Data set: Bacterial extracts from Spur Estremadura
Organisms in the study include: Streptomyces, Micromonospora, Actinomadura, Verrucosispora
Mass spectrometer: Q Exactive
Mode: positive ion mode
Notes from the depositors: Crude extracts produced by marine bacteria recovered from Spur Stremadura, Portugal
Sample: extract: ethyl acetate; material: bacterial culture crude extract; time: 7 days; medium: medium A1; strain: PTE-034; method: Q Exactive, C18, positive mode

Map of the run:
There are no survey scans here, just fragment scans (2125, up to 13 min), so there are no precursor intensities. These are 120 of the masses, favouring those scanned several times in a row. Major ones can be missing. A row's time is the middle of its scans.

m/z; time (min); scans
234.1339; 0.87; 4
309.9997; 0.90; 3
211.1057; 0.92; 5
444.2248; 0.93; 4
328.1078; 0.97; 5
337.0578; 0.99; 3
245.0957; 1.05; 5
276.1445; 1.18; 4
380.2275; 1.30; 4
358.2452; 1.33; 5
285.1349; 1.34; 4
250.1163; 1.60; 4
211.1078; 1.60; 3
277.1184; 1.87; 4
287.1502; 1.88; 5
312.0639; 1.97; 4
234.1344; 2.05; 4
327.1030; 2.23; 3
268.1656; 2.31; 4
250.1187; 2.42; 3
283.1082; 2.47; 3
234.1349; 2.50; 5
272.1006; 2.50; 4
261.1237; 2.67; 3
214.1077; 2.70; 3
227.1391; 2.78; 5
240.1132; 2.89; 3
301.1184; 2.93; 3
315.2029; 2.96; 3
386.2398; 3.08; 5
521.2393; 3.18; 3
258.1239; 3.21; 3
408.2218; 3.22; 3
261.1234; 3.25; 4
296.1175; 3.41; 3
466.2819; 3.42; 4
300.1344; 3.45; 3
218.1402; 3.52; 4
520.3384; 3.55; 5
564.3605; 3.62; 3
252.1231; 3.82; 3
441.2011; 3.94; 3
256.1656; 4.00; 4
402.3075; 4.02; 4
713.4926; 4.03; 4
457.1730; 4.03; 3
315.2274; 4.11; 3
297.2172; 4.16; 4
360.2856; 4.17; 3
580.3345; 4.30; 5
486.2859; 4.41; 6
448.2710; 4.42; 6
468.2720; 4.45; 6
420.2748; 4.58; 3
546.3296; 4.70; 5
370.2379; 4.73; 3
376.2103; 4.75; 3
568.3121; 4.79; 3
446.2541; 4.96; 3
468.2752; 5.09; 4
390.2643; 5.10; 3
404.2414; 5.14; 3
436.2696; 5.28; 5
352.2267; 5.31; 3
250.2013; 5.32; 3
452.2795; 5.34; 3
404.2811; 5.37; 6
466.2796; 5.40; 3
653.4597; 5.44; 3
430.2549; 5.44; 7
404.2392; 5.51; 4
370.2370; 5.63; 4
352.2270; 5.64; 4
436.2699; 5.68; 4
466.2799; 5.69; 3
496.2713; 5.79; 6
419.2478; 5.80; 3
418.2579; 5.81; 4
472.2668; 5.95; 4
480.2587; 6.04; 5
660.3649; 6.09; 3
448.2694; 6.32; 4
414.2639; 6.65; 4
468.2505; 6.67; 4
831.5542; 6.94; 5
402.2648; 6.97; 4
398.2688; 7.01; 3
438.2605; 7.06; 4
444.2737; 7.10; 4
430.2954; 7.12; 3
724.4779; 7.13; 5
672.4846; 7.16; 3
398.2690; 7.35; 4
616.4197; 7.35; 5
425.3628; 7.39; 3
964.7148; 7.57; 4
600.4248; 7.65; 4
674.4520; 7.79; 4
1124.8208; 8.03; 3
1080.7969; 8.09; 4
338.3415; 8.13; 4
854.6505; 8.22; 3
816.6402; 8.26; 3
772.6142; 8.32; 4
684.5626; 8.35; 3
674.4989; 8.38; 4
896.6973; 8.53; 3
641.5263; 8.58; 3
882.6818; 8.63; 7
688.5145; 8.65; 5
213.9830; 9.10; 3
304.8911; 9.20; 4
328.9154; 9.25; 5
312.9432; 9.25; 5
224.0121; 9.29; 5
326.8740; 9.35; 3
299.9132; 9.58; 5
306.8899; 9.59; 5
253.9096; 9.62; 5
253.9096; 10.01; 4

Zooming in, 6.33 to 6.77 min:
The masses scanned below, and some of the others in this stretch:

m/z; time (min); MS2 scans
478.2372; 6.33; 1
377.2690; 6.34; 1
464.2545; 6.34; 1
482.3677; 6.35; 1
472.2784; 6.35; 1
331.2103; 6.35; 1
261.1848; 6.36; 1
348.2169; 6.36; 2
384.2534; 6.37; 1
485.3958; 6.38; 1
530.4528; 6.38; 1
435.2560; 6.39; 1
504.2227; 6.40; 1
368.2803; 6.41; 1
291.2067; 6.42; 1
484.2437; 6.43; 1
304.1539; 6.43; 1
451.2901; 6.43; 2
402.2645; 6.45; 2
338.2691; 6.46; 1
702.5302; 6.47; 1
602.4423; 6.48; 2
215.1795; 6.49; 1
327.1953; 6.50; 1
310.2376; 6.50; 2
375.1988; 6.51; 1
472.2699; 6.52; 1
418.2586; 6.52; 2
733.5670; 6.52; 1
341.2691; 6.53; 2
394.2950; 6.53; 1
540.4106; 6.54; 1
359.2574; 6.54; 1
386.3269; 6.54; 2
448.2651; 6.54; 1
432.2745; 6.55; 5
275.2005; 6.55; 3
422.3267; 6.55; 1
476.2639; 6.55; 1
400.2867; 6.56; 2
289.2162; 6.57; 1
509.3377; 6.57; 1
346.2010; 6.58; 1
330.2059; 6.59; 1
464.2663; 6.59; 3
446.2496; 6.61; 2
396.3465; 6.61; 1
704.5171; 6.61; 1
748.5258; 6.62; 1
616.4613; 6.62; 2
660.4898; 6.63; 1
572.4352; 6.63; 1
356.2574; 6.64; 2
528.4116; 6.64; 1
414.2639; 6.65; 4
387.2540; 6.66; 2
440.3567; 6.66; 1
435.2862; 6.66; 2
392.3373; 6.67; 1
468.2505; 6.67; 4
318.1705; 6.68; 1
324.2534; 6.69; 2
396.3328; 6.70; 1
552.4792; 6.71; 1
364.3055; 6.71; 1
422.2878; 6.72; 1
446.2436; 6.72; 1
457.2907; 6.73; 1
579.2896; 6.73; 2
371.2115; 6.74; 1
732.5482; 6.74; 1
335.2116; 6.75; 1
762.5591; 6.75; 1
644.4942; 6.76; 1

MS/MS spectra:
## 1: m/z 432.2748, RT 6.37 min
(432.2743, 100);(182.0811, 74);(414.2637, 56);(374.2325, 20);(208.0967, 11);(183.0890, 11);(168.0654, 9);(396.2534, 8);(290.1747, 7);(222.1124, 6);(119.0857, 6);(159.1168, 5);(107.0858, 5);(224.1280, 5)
Ion C25H38NO5+, likely [M+H]+ of C25H37NO5; structure open.
Annotated peaks:
432.2743 C25H38NO5+ (precursor)
414.2637 C25H36NO4+ loss of H2O
396.2534 C25H34NO3+ loss of 2 H2O
374.2325 C22H32NO4+ loss of C3H6O
290.1747 C17H24NO3+ loss of C8H14O2
224.1280 C12H18NO3+
222.1124 C12H16NO3+
208.0967 C11H14NO3+
183.0890 C9H13NO3+•
182.0811 C9H12NO3+
168.0654 C8H10NO3+
159.1168 C12H15+
119.0857 C9H11+
107.0858 C8H11+

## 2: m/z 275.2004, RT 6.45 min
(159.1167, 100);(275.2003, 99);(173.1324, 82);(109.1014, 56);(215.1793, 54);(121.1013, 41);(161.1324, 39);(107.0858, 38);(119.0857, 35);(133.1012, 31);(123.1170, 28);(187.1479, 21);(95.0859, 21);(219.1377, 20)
The ion is C18H27O2+.
Annotated peaks:
275.2003 C18H27O2+ (precursor)
219.1377 C14H19O2+ loss of C4H8
215.1793 C16H23+ loss of C2H4O2
187.1479 C14H19+ loss of C4H8O2
173.1324 C13H17+ loss of C5H10O2
161.1324 C12H17+ loss of C6H10O2
159.1167 C12H15+ loss of C6H12O2
133.1012 C10H13+ loss of C8H14O2
123.1170 C9H15+ loss of C9H12O2
121.1013 C9H13+ loss of C9H14O2
119.0857 C9H11+ loss of C9H16O2
109.1014 C8H13+ loss of C10H14O2
107.0858 C8H11+ loss of C10H16O2
95.0859 C7H11+ loss of C11H16O2

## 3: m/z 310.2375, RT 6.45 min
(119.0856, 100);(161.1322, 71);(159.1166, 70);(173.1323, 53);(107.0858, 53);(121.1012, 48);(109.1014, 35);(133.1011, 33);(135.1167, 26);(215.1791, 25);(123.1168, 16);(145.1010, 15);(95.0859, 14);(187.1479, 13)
The ion is C18H32NO3+.
Annotated peaks:
215.1791 C16H23+
161.1322 C12H17+ loss of C6H15NO3
159.1166 C12H15+
145.1010 C11H13+
135.1167 C10H15+ loss of C8H17NO3
133.1011 C10H13+ loss of C8H19NO3
123.1168 C9H15+ loss of C9H17NO3
121.1012 C9H13+ loss of C9H19NO3
119.0856 C9H11+ loss of C9H21NO3
109.1014 C8H13+
107.0858 C8H11+
95.0859 C7H11+

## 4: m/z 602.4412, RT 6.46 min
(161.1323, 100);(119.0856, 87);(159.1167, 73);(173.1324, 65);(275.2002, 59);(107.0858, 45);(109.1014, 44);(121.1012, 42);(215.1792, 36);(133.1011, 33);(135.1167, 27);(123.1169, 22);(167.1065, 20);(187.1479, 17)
Ion C36H60NO6+, likely [M+NH4]+ of C36H56O6; structure open.
Annotated peaks:
275.2002 C18H27O2+
215.1792 C16H23+
187.1479 C14H19+
173.1324 C13H17+
167.1065 C10H15O2+
161.1323 C12H17+
159.1167 C12H15+
135.1167 C10H15+
133.1011 C10H13+
123.1169 C9H15+
121.1012 C9H13+
119.0856 C9H11+
109.1014 C8H13+
107.0858 C8H11+

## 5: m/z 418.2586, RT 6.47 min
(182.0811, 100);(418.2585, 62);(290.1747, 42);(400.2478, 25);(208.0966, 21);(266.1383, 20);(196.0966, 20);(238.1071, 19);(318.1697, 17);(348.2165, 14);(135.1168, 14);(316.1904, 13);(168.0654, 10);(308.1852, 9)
Ion C24H36NO5+, likely [M+H]+ of C24H35NO5; structure open.
Annotated peaks:
418.2585 C24H36NO5+ (precursor)
400.2478 C24H34NO4+ loss of H2O
348.2165 C20H30NO4+ loss of C4H6O
318.1697 C18H24NO4+ loss of C6H12O
316.1904 C19H26NO3+ loss of C5H10O2
308.1852 C17H26NO4+ loss of C7H10O
290.1747 C17H24NO3+ loss of C7H12O2
266.1383 C14H20NO4+ loss of C10H16O
238.1071 C12H16NO4+ loss of C12H20O
208.0966 C11H14NO3+
196.0966 C10H14NO3+
182.0811 C9H12NO3+
168.0654 C8H10NO3+
135.1168 C10H15+

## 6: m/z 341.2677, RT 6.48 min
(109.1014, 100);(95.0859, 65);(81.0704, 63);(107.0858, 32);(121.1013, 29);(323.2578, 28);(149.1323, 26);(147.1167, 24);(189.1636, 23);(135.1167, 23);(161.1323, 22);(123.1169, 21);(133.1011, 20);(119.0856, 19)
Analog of FA 20:2; mass difference +31.9898, +O2. 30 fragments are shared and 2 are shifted. So [M+H]+ of C20H36O4. Likely change: two more oxygens. The formula is firmer than the structure.
Annotated peaks:
323.2578 C20H35O3+ loss of H2O
161.1323 C12H17+
149.1323 C11H17+ loss of C9H20O4
147.1167 C11H15+
135.1167 C10H15+
133.1011 C10H13+
123.1169 C9H15+
121.1013 C9H13+
119.0856 C9H11+
109.1014 C8H13+
107.0858 C8H11+
95.0859 C7H11+
81.0704 C6H9+

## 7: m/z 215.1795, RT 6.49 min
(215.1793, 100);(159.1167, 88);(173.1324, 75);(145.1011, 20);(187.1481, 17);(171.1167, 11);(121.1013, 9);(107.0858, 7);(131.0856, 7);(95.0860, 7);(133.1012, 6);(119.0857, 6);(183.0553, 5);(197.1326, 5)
The ion is C16H23+.
Annotated peaks:
215.1793 C16H23+ (precursor)
187.1481 C14H19+ loss of C2H4
173.1324 C13H17+ loss of C3H6
171.1167 C13H15+ loss of C3H8
159.1167 C12H15+ loss of C4H8
145.1011 C11H13+ loss of C5H10
133.1012 C10H13+ loss of C6H10
131.0856 C10H11+ loss of C6H12
121.1013 C9H13+ loss of C7H10
119.0857 C9H11+ loss of C7H12
107.0858 C8H11+ loss of C8H12
95.0860 C7H11+ loss of C9H12

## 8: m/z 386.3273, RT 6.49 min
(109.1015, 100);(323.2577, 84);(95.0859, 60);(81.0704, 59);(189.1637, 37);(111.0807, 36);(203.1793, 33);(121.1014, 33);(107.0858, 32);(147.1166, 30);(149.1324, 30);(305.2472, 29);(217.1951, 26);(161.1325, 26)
Tentative composition C22H44NO4+.
Annotated peaks:
323.2577 C20H35O3+
305.2472 C20H33O2+
203.1793 C15H23+
189.1637 C14H21+
161.1325 C12H17+
149.1324 C11H17+
147.1166 C11H15+
121.1014 C9H13+
111.0807 C7H11O+
109.1015 C8H13+
107.0858 C8H11+
95.0859 C7H11+
81.0704 C6H9+

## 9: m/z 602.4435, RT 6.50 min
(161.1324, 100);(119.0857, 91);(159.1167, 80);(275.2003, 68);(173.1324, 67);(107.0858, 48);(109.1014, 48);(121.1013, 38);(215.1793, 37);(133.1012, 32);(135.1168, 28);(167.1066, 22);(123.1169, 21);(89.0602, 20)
Ion C36H60NO6+, likely [M+NH4]+ of C36H56O6; structure open.
Annotated peaks:
275.2003 C18H27O2+
215.1793 C16H23+
173.1324 C13H17+
167.1066 C10H15O2+
161.1324 C12H17+
159.1167 C12H15+
135.1168 C10H15+
133.1012 C10H13+
123.1169 C9H15+
121.1013 C9H13+
119.0857 C9H11+
109.1014 C8H13+
107.0858 C8H11+

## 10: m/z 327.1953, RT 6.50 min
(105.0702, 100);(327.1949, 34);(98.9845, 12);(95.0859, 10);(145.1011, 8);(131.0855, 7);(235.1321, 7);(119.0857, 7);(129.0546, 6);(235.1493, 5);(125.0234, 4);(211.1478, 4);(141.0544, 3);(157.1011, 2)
Ion C21H27O3+, likely [M+H]+ of C21H26O3; structure open.
Annotated peaks:
327.1949 C21H27O3+ (precursor)
235.1493 C18H19+ loss of C3H8O3
235.1321 C14H19O3+ loss of C7H8
145.1011 C11H13+ loss of C10H14O3
131.0855 C10H11+ loss of C11H16O3
129.0546 C6H9O3+ loss of C15H18
125.0234 C6H5O3+
119.0857 C9H11+
105.0702 C8H9+
95.0859 C7H11+

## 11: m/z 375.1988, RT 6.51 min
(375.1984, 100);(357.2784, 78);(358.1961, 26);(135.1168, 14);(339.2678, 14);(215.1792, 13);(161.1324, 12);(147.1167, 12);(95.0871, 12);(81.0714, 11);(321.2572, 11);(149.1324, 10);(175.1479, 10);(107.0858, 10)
Ion C22H31O3S+, likely [M+H]+ of C22H30O3S; structure open. This scan alone may not settle the call.
Ranked candidates for C22H30O3S [M+H]+:
Cc1cc(O)c(C(C)(C)C)cc1S(=O)c1cc(C(C)(C)C)c(O)cc1C 0.09
Cc1cc(S(=O)c2cc(C)c(O)c(C(C)(C)C)c2)cc(C(C)(C)C)c1O 0.04
not listed 0.87
Annotated peaks:
375.1984 C22H31O3S+ (precursor)
358.1961 C22H30O2S+•
215.1792 C16H23+ loss of C6H8O3S
175.1479 C13H19+
161.1324 C12H17+
149.1324 C11H17+
147.1167 C11H15+
135.1168 C10H15+
107.0858 C8H11+

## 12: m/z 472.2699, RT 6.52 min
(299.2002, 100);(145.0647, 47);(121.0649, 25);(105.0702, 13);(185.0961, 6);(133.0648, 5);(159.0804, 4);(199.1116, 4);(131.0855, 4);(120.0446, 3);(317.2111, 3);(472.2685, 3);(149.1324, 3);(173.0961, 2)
Tentative composition C27H38NO6+.
Annotated peaks:
472.2685 C27H38NO6+ (precursor)
299.2002 C20H27O2+ loss of C7H11NO4
185.0961 C13H13O+
145.0647 C10H9O+
133.0648 C9H9O+
121.0649 C8H9O+
105.0702 C8H9+

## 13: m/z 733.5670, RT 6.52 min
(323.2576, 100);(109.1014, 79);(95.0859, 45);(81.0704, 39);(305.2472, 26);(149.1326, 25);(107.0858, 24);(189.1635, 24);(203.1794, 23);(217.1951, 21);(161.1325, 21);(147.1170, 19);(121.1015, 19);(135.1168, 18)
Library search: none. Formula: undetermined. Fragments with one fitting formula: 161.1325 C12H17+, 149.1326 C11H17+, 147.1170 C11H15+, 135.1168 C10H15+, 121.1015 C9H13+, 109.1014 C8H13+, 107.0858 C8H11+, 95.0859 C7H11+, 81.0704 C6H9+.

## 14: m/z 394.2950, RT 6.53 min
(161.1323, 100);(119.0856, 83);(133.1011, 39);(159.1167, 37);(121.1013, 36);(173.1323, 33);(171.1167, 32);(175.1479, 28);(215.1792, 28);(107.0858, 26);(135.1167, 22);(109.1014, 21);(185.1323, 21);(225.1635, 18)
Ion C23H40NO4+, likely [M+NH4]+ of C23H36O4; structure open.
Annotated peaks:
215.1792 C16H23+ loss of C7H17NO4
185.1323 C14H17+
175.1479 C13H19+
173.1323 C13H17+
171.1167 C13H15+
161.1323 C12H17+
159.1167 C12H15+
135.1167 C10H15+
133.1011 C10H13+
121.1013 C9H13+
119.0856 C9H11+
109.1014 C8H13+
107.0858 C8H11+

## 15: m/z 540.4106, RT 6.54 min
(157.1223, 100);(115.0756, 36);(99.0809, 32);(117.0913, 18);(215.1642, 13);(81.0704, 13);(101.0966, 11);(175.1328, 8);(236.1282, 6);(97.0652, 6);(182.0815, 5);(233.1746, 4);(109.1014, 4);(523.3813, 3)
Ion C27H58NO9+, likely [M+NH4]+ of C27H54O9; structure open.
Ranked candidates for C27H54O9 [M+NH4]+:
C=CCOCC(C)OCC(C)OCC(C)OCC(C)OCC(C)OCC(C)OCC(C)OCC(C)O (in silico) 0.20
not listed 0.80
Annotated peaks:
236.1282 C13H18NO3+
233.1746 C12H25O4+
215.1642 C12H23O3+
182.0815 C9H12NO3+
175.1328 C9H19O3+
157.1223 C9H17O2+
117.0913 C6H13O2+
115.0756 C6H11O2+
109.1014 C8H13+
101.0966 C6H13O+
99.0809 C6H11O+
97.0652 C6H9O+
81.0704 C6H9+

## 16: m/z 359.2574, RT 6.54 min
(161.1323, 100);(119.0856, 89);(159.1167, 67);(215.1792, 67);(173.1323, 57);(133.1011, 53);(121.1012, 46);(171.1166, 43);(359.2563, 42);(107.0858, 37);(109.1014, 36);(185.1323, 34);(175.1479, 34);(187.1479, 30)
Comes out with scan 14, and the two masses fit one molecule, C23H36O4, as [M+NH4]+ there and [M+H-H2O]+ here. So this ion is probably C23H35O3+.
Annotated peaks:
359.2563 C23H35O3+ (precursor)
215.1792 C16H23+ loss of C7H12O3
187.1479 C14H19+ loss of C9H16O3
185.1323 C14H17+ loss of C9H18O3
175.1479 C13H19+ loss of C10H16O3
173.1323 C13H17+ loss of C10H18O3
171.1166 C13H15+ loss of C10H20O3
161.1323 C12H17+ loss of C11H18O3
159.1167 C12H15+
133.1011 C10H13+
121.1012 C9H13+
119.0856 C9H11+
109.1014 C8H13+
107.0858 C8H11+

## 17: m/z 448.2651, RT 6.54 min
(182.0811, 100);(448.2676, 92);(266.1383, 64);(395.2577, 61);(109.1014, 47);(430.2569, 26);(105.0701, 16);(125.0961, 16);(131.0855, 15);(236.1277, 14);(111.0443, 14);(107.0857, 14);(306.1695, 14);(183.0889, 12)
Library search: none. Formula: undetermined. Fragments with one fitting formula: 131.0855 C10H11+, 109.1014 C8H13+, 107.0857 C8H11+, 105.0701 C8H9+.

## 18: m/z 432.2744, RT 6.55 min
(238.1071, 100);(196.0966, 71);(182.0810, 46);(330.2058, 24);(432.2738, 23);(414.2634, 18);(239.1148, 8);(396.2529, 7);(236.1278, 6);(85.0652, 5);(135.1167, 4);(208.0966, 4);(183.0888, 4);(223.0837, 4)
The ion is C25H38NO5+.
Annotated peaks:
432.2738 C25H38NO5+ (precursor)
414.2634 C25H36NO4+ loss of H2O
396.2529 C25H34NO3+ loss of 2 H2O
330.2058 C20H28NO3+ loss of C5H10O2
238.1071 C12H16NO4+ loss of C13H22O
236.1278 C13H18NO3+ loss of C12H20O2
208.0966 C11H14NO3+
196.0966 C10H14NO3+
182.0810 C9H12NO3+
135.1167 C10H15+
85.0652 C5H9O+

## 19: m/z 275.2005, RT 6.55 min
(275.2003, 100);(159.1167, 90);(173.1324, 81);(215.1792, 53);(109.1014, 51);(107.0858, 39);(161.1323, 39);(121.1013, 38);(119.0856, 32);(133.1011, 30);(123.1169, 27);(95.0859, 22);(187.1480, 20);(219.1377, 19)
The ion is C18H27O2+.
Annotated peaks:
275.2003 C18H27O2+ (precursor)
219.1377 C14H19O2+ loss of C4H8
215.1792 C16H23+ loss of C2H4O2
187.1480 C14H19+ loss of C4H8O2
173.1324 C13H17+ loss of C5H10O2
161.1323 C12H17+ loss of C6H10O2
159.1167 C12H15+ loss of C6H12O2
133.1011 C10H13+ loss of C8H14O2
123.1169 C9H15+ loss of C9H12O2
121.1013 C9H13+ loss of C9H14O2
119.0856 C9H11+ loss of C9H16O2
109.1014 C8H13+ loss of C10H14O2
107.0858 C8H11+ loss of C10H16O2
95.0859 C7H11+ loss of C11H16O2

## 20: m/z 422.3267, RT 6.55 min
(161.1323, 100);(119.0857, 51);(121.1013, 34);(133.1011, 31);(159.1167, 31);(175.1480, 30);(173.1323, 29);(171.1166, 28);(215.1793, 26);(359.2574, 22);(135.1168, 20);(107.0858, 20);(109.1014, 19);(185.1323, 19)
The ion is C25H44NO4+.
Annotated peaks:
359.2574 C23H35O3+
215.1793 C16H23+
185.1323 C14H17+
175.1480 C13H19+
173.1323 C13H17+
171.1166 C13H15+
161.1323 C12H17+
159.1167 C12H15+
135.1168 C10H15+
133.1011 C10H13+
121.1013 C9H13+
119.0857 C9H11+
109.1014 C8H13+
107.0858 C8H11+

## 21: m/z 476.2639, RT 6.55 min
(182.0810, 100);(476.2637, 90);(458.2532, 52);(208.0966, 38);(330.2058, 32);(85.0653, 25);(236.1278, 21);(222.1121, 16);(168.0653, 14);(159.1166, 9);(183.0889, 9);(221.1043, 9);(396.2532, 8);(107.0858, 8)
Ion C26H38NO7+, likely [M+H]+ of C26H37NO7; structure open.
Annotated peaks:
476.2637 C26H38NO7+ (precursor)
458.2532 C26H36NO6+ loss of H2O
396.2532 C25H34NO3+ loss of CH4O4
330.2058 C20H28NO3+ loss of C6H10O4
236.1278 C13H18NO3+
222.1121 C12H16NO3+
208.0966 C11H14NO3+
182.0810 C9H12NO3+
168.0653 C8H10NO3+
159.1166 C12H15+
107.0858 C8H11+
85.0653 C5H9O+

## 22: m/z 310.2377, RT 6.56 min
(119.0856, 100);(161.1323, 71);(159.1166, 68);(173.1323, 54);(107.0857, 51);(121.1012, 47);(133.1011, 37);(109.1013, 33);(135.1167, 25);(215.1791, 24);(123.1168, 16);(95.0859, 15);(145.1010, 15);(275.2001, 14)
The ion is C18H32NO3+.
Annotated peaks:
275.2001 C18H27O2+ loss of H2O + NH3
215.1791 C16H23+
161.1323 C12H17+ loss of C6H15NO3
159.1166 C12H15+
145.1010 C11H13+
135.1167 C10H15+ loss of C8H17NO3
133.1011 C10H13+ loss of C8H19NO3
123.1168 C9H15+ loss of C9H17NO3
121.1012 C9H13+ loss of C9H19NO3
119.0856 C9H11+ loss of C9H21NO3
109.1013 C8H13+
107.0857 C8H11+
95.0859 C7H11+

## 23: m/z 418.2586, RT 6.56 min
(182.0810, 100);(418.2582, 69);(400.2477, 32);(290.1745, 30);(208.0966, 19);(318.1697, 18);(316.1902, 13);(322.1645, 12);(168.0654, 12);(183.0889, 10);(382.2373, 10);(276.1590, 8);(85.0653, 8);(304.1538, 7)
Ion C24H36NO5+, likely [M+H]+ of C24H35NO5; structure open.
Annotated peaks:
418.2582 C24H36NO5+ (precursor)
400.2477 C24H34NO4+ loss of H2O
382.2373 C24H32NO3+ loss of 2 H2O
322.1645 C17H24NO5+ loss of C7H12
318.1697 C18H24NO4+ loss of C6H12O
316.1902 C19H26NO3+ loss of C5H10O2
304.1538 C17H22NO4+ loss of C7H14O
290.1745 C17H24NO3+ loss of C7H12O2
276.1590 C16H22NO3+ loss of C8H14O2
208.0966 C11H14NO3+
182.0810 C9H12NO3+
168.0654 C8H10NO3+
85.0653 C5H9O+

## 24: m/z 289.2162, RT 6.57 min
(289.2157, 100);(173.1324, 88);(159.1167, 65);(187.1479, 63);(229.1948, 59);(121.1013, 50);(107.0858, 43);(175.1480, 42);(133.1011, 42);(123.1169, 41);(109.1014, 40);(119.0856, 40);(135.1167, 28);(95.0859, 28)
The ion is C19H29O2+.
Annotated peaks:
289.2157 C19H29O2+ (precursor)
229.1948 C17H25+ loss of C2H4O2
187.1479 C14H19+ loss of C5H10O2
175.1480 C13H19+ loss of C6H10O2
173.1324 C13H17+ loss of C6H12O2
159.1167 C12H15+ loss of C7H14O2
135.1167 C10H15+ loss of C9H14O2
133.1011 C10H13+ loss of C9H16O2
123.1169 C9H15+ loss of C10H14O2
121.1013 C9H13+ loss of C10H16O2
119.0856 C9H11+ loss of C10H18O2
109.1014 C8H13+ loss of C11H16O2
107.0858 C8H11+ loss of C11H18O2
95.0859 C7H11+ loss of C12H18O2

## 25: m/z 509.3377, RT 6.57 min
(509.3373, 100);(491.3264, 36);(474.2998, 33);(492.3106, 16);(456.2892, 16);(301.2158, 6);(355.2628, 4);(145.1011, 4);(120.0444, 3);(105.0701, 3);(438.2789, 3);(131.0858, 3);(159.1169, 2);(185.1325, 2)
Ion C31H45N2O4+, likely [M+H]+ of C31H44N2O4; structure open.
Annotated peaks:
509.3373 C31H45N2O4+ (precursor)
492.3106 C31H42NO4+ loss of NH3
491.3264 C31H43N2O3+ loss of H2O
474.2998 C31H40NO3+ loss of H2O + NH3
456.2892 C31H38NO2+ loss of 2 H2O + NH3
438.2789 C31H36NO+
355.2628 C24H35O2+ loss of C7H10N2O2
301.2158 C20H29O2+
185.1325 C14H17+
159.1169 C12H15+
145.1011 C11H13+
131.0858 C10H11+
120.0444 C7H6NO+
105.0701 C8H9+

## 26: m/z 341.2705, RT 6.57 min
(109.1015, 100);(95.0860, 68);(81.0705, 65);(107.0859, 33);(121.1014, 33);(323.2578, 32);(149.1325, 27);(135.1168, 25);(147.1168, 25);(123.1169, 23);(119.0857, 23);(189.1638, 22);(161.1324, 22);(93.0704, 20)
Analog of FA 20:2; mass difference +31.9898, +O2. 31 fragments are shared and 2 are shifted. Ion C20H37O4+, neutral C20H36O4. Most simply two more oxygens, position undetermined. The formula is firmer than the structure.
Annotated peaks:
323.2578 C20H35O3+ loss of H2O
161.1324 C12H17+
149.1325 C11H17+ loss of C9H20O4
147.1168 C11H15+
135.1168 C10H15+
123.1169 C9H15+
121.1014 C9H13+
119.0857 C9H11+
109.1015 C8H13+
107.0859 C8H11+
95.0860 C7H11+
93.0704 C7H9+
81.0705 C6H9+

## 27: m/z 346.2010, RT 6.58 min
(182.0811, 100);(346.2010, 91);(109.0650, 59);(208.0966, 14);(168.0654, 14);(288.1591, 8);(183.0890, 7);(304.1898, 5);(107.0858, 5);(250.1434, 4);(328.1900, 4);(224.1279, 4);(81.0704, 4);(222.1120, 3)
The ion is C20H28NO4+.
Annotated peaks:
346.2010 C20H28NO4+ (precursor)
328.1900 C20H26NO3+ loss of H2O
304.1898 C18H26NO3+ loss of C2H2O
288.1591 C17H22NO3+ loss of C3H6O
250.1434 C14H20NO3+ loss of C6H8O
224.1279 C12H18NO3+ loss of C8H10O
208.0966 C11H14NO3+ loss of C9H14O
182.0811 C9H12NO3+ loss of C11H16O
168.0654 C8H10NO3+ loss of C12H18O
109.0650 C7H9O+
107.0858 C8H11+

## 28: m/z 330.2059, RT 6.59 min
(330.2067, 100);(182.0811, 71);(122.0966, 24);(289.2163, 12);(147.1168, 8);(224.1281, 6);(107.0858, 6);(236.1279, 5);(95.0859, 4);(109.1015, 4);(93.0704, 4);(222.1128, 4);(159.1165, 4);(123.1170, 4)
Tentative composition C20H28NO3+.
Annotated peaks:
330.2067 C20H28NO3+ (precursor)
236.1279 C13H18NO3+ loss of C7H10
224.1281 C12H18NO3+ loss of C8H10
222.1128 C12H16NO3+ loss of C8H12
182.0811 C9H12NO3+ loss of C11H16
159.1165 C12H15+ loss of C8H13NO3
147.1168 C11H15+ loss of C9H13NO3
123.1170 C9H15+
122.0966 C8H12N+
109.1015 C8H13+
107.0858 C8H11+
95.0859 C7H11+
93.0704 C7H9+

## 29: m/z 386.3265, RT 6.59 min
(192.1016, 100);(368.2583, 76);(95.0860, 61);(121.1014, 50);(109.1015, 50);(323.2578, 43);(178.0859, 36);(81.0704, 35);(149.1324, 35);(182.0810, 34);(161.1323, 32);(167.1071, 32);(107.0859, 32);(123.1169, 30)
Tentative composition C22H44NO4+.
Annotated peaks:
323.2578 C20H35O3+
167.1071 C10H15O2+
161.1323 C12H17+
149.1324 C11H17+
123.1169 C9H15+
121.1014 C9H13+
109.1015 C8H13+
107.0859 C8H11+
95.0860 C7H11+
81.0704 C6H9+

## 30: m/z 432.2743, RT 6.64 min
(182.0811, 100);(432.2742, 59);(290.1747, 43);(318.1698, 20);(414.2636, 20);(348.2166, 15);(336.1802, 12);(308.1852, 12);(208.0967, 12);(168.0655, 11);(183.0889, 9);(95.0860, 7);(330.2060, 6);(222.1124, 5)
The ion is C25H38NO5+.
Annotated peaks:
432.2742 C25H38NO5+ (precursor)
414.2636 C25H36NO4+ loss of H2O
348.2166 C20H30NO4+ loss of C5H8O
336.1802 C18H26NO5+ loss of C7H12
330.2060 C20H28NO3+ loss of C5H10O2
318.1698 C18H24NO4+ loss of C7H14O
308.1852 C17H26NO4+ loss of C8H12O
290.1747 C17H24NO3+ loss of C8H14O2
222.1124 C12H16NO3+
208.0967 C11H14NO3+
182.0811 C9H12NO3+
168.0655 C8H10NO3+
95.0860 C7H11+

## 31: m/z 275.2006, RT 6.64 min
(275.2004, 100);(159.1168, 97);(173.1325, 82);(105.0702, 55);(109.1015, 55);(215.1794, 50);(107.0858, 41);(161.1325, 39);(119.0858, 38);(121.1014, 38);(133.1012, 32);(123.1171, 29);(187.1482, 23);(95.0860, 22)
The ion is C18H27O2+.
Annotated peaks:
275.2004 C18H27O2+ (precursor)
215.1794 C16H23+ loss of C2H4O2
187.1482 C14H19+ loss of C4H8O2
173.1325 C13H17+ loss of C5H10O2
161.1325 C12H17+ loss of C6H10O2
159.1168 C12H15+ loss of C6H12O2
133.1012 C10H13+ loss of C8H14O2
123.1171 C9H15+ loss of C9H12O2
121.1014 C9H13+ loss of C9H14O2
119.0858 C9H11+ loss of C9H16O2
109.1015 C8H13+ loss of C10H14O2
107.0858 C8H11+ loss of C10H16O2
105.0702 C8H9+ loss of C10H18O2
95.0860 C7H11+ loss of C11H16O2

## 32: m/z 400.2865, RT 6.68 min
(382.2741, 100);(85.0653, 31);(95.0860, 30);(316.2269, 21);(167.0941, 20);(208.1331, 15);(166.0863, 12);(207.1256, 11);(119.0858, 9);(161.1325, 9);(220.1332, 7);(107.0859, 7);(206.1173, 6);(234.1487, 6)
Ion C25H38NO3+, likely [M+H]+ of C25H37NO3; structure open. Class: Prenol lipids.
Annotated peaks:
382.2741 C25H36NO2+ loss of H2O
316.2269 C20H30NO2+ loss of C5H8O
234.1487 C14H20NO2+ loss of C11H18O
220.1332 C13H18NO2+ loss of C12H20O
208.1331 C12H18NO2+ loss of C13H20O
207.1256 C12H17NO2+•
206.1173 C12H16NO2+ loss of C13H22O
167.0941 C9H13NO2+•
166.0863 C9H12NO2+
161.1325 C12H17+
119.0858 C9H11+
107.0859 C8H11+
95.0860 C7H11+
85.0653 C5H9O+

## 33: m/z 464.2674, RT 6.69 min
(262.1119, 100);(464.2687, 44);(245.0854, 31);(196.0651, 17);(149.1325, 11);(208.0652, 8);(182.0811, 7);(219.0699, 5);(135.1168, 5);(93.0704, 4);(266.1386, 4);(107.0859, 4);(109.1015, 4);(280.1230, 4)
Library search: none. Tentative formulas, best first: C22H42NO7S+, score 0.23. Fragments with one fitting formula: 149.1325 C11H17+.

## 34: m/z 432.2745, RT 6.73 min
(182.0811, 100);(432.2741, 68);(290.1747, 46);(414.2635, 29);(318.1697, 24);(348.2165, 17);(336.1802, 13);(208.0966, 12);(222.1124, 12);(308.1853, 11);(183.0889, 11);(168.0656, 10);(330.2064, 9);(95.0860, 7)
The ion is C25H38NO5+.
Annotated peaks:
432.2741 C25H38NO5+ (precursor)
414.2635 C25H36NO4+ loss of H2O
348.2165 C20H30NO4+ loss of C5H8O
336.1802 C18H26NO5+ loss of C7H12
330.2064 C20H28NO3+ loss of C5H10O2
318.1697 C18H24NO4+ loss of C7H14O
308.1853 C17H26NO4+ loss of C8H12O
290.1747 C17H24NO3+ loss of C8H14O2
222.1124 C12H16NO3+
208.0966 C11H14NO3+
183.0889 C9H13NO3+•
182.0811 C9H12NO3+
168.0656 C8H10NO3+
95.0860 C7H11+

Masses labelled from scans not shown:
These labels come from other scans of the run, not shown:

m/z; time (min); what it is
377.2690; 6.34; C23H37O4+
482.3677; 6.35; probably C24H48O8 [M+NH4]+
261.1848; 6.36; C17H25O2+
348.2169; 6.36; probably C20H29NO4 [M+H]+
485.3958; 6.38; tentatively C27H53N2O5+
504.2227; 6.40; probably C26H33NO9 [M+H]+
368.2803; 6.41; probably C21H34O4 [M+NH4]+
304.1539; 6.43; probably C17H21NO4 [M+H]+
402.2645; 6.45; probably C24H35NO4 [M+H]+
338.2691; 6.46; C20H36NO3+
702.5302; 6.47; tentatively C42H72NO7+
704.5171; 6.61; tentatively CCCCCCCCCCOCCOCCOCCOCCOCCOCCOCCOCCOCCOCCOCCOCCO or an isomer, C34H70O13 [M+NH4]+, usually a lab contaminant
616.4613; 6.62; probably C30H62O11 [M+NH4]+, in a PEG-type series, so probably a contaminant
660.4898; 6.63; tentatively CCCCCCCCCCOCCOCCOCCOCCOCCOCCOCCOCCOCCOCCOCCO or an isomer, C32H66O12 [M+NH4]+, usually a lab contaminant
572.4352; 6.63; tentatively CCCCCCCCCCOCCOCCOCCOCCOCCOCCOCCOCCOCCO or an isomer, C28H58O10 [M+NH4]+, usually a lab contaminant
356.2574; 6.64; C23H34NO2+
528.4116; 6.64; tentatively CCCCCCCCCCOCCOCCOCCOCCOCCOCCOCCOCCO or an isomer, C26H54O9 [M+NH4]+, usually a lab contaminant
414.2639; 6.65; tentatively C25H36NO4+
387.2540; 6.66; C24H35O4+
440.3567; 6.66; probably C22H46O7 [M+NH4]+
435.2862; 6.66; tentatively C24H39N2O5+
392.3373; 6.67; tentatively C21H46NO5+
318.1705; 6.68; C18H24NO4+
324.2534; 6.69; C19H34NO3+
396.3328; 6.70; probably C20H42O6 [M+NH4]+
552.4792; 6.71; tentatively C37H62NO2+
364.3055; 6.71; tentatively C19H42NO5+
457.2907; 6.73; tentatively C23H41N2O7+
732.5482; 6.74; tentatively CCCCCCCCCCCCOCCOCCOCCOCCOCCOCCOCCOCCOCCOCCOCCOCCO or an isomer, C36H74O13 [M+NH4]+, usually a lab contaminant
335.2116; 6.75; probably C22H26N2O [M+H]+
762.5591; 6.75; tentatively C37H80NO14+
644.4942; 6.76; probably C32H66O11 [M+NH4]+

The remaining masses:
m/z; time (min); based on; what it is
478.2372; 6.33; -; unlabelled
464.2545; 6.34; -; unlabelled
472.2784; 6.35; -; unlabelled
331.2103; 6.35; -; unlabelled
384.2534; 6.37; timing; probably [M+H-H2O]+ of the molecule that gives 402.2645 (C24H35NO4)
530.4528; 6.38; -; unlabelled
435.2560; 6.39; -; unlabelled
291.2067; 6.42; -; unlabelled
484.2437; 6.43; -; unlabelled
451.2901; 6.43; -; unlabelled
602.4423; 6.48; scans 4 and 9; probably C36H56O6 [M+NH4]+
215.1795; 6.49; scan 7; C16H23+
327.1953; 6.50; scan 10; probably C21H26O3 [M+H]+
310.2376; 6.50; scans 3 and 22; C18H32NO3+
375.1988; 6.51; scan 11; probably C22H30O3S [M+H]+
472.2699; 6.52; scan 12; tentatively C27H38NO6+
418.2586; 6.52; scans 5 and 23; probably C24H35NO5 [M+H]+
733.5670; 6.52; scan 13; unlabelled
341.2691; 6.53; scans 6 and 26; probably C20H36O4 [M+H]+
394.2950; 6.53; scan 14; probably C23H36O4 [M+NH4]+
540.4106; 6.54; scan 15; probably C27H54O9 [M+NH4]+
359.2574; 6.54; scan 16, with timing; probably [M+H-H2O]+ of the molecule that gives 394.2950 (C23H36O4)
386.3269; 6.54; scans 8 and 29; tentatively C22H44NO4+
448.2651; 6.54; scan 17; unlabelled
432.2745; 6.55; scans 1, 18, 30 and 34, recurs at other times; probably C25H37NO5 [M+H]+ (perhaps background, or a peak's tail)
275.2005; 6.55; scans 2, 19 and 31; C18H27O2+
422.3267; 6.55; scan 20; C25H44NO4+
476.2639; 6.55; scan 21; probably C26H37NO7 [M+H]+
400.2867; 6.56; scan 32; probably C25H37NO3 [M+H]+
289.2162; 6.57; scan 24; C19H29O2+
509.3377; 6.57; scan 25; probably C31H44N2O4 [M+H]+
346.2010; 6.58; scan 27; C20H28NO4+
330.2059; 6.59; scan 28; tentatively C20H28NO3+
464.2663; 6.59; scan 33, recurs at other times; unlabelled (perhaps background, or a peak's tail)
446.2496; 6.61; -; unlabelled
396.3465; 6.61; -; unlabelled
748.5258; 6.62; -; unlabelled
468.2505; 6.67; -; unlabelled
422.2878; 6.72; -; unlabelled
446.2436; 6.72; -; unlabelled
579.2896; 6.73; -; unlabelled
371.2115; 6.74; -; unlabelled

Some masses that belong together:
- At 6.45 min, 2 masses probably come from one molecule, C24H35NO4: 402.2645 [M+H]+ and 384.2534 [M+H-H2O]+.
- At 6.53 min, 2 masses probably come from one molecule, C23H36O4: 394.2950 [M+NH4]+ and 359.2574 [M+H-H2O]+.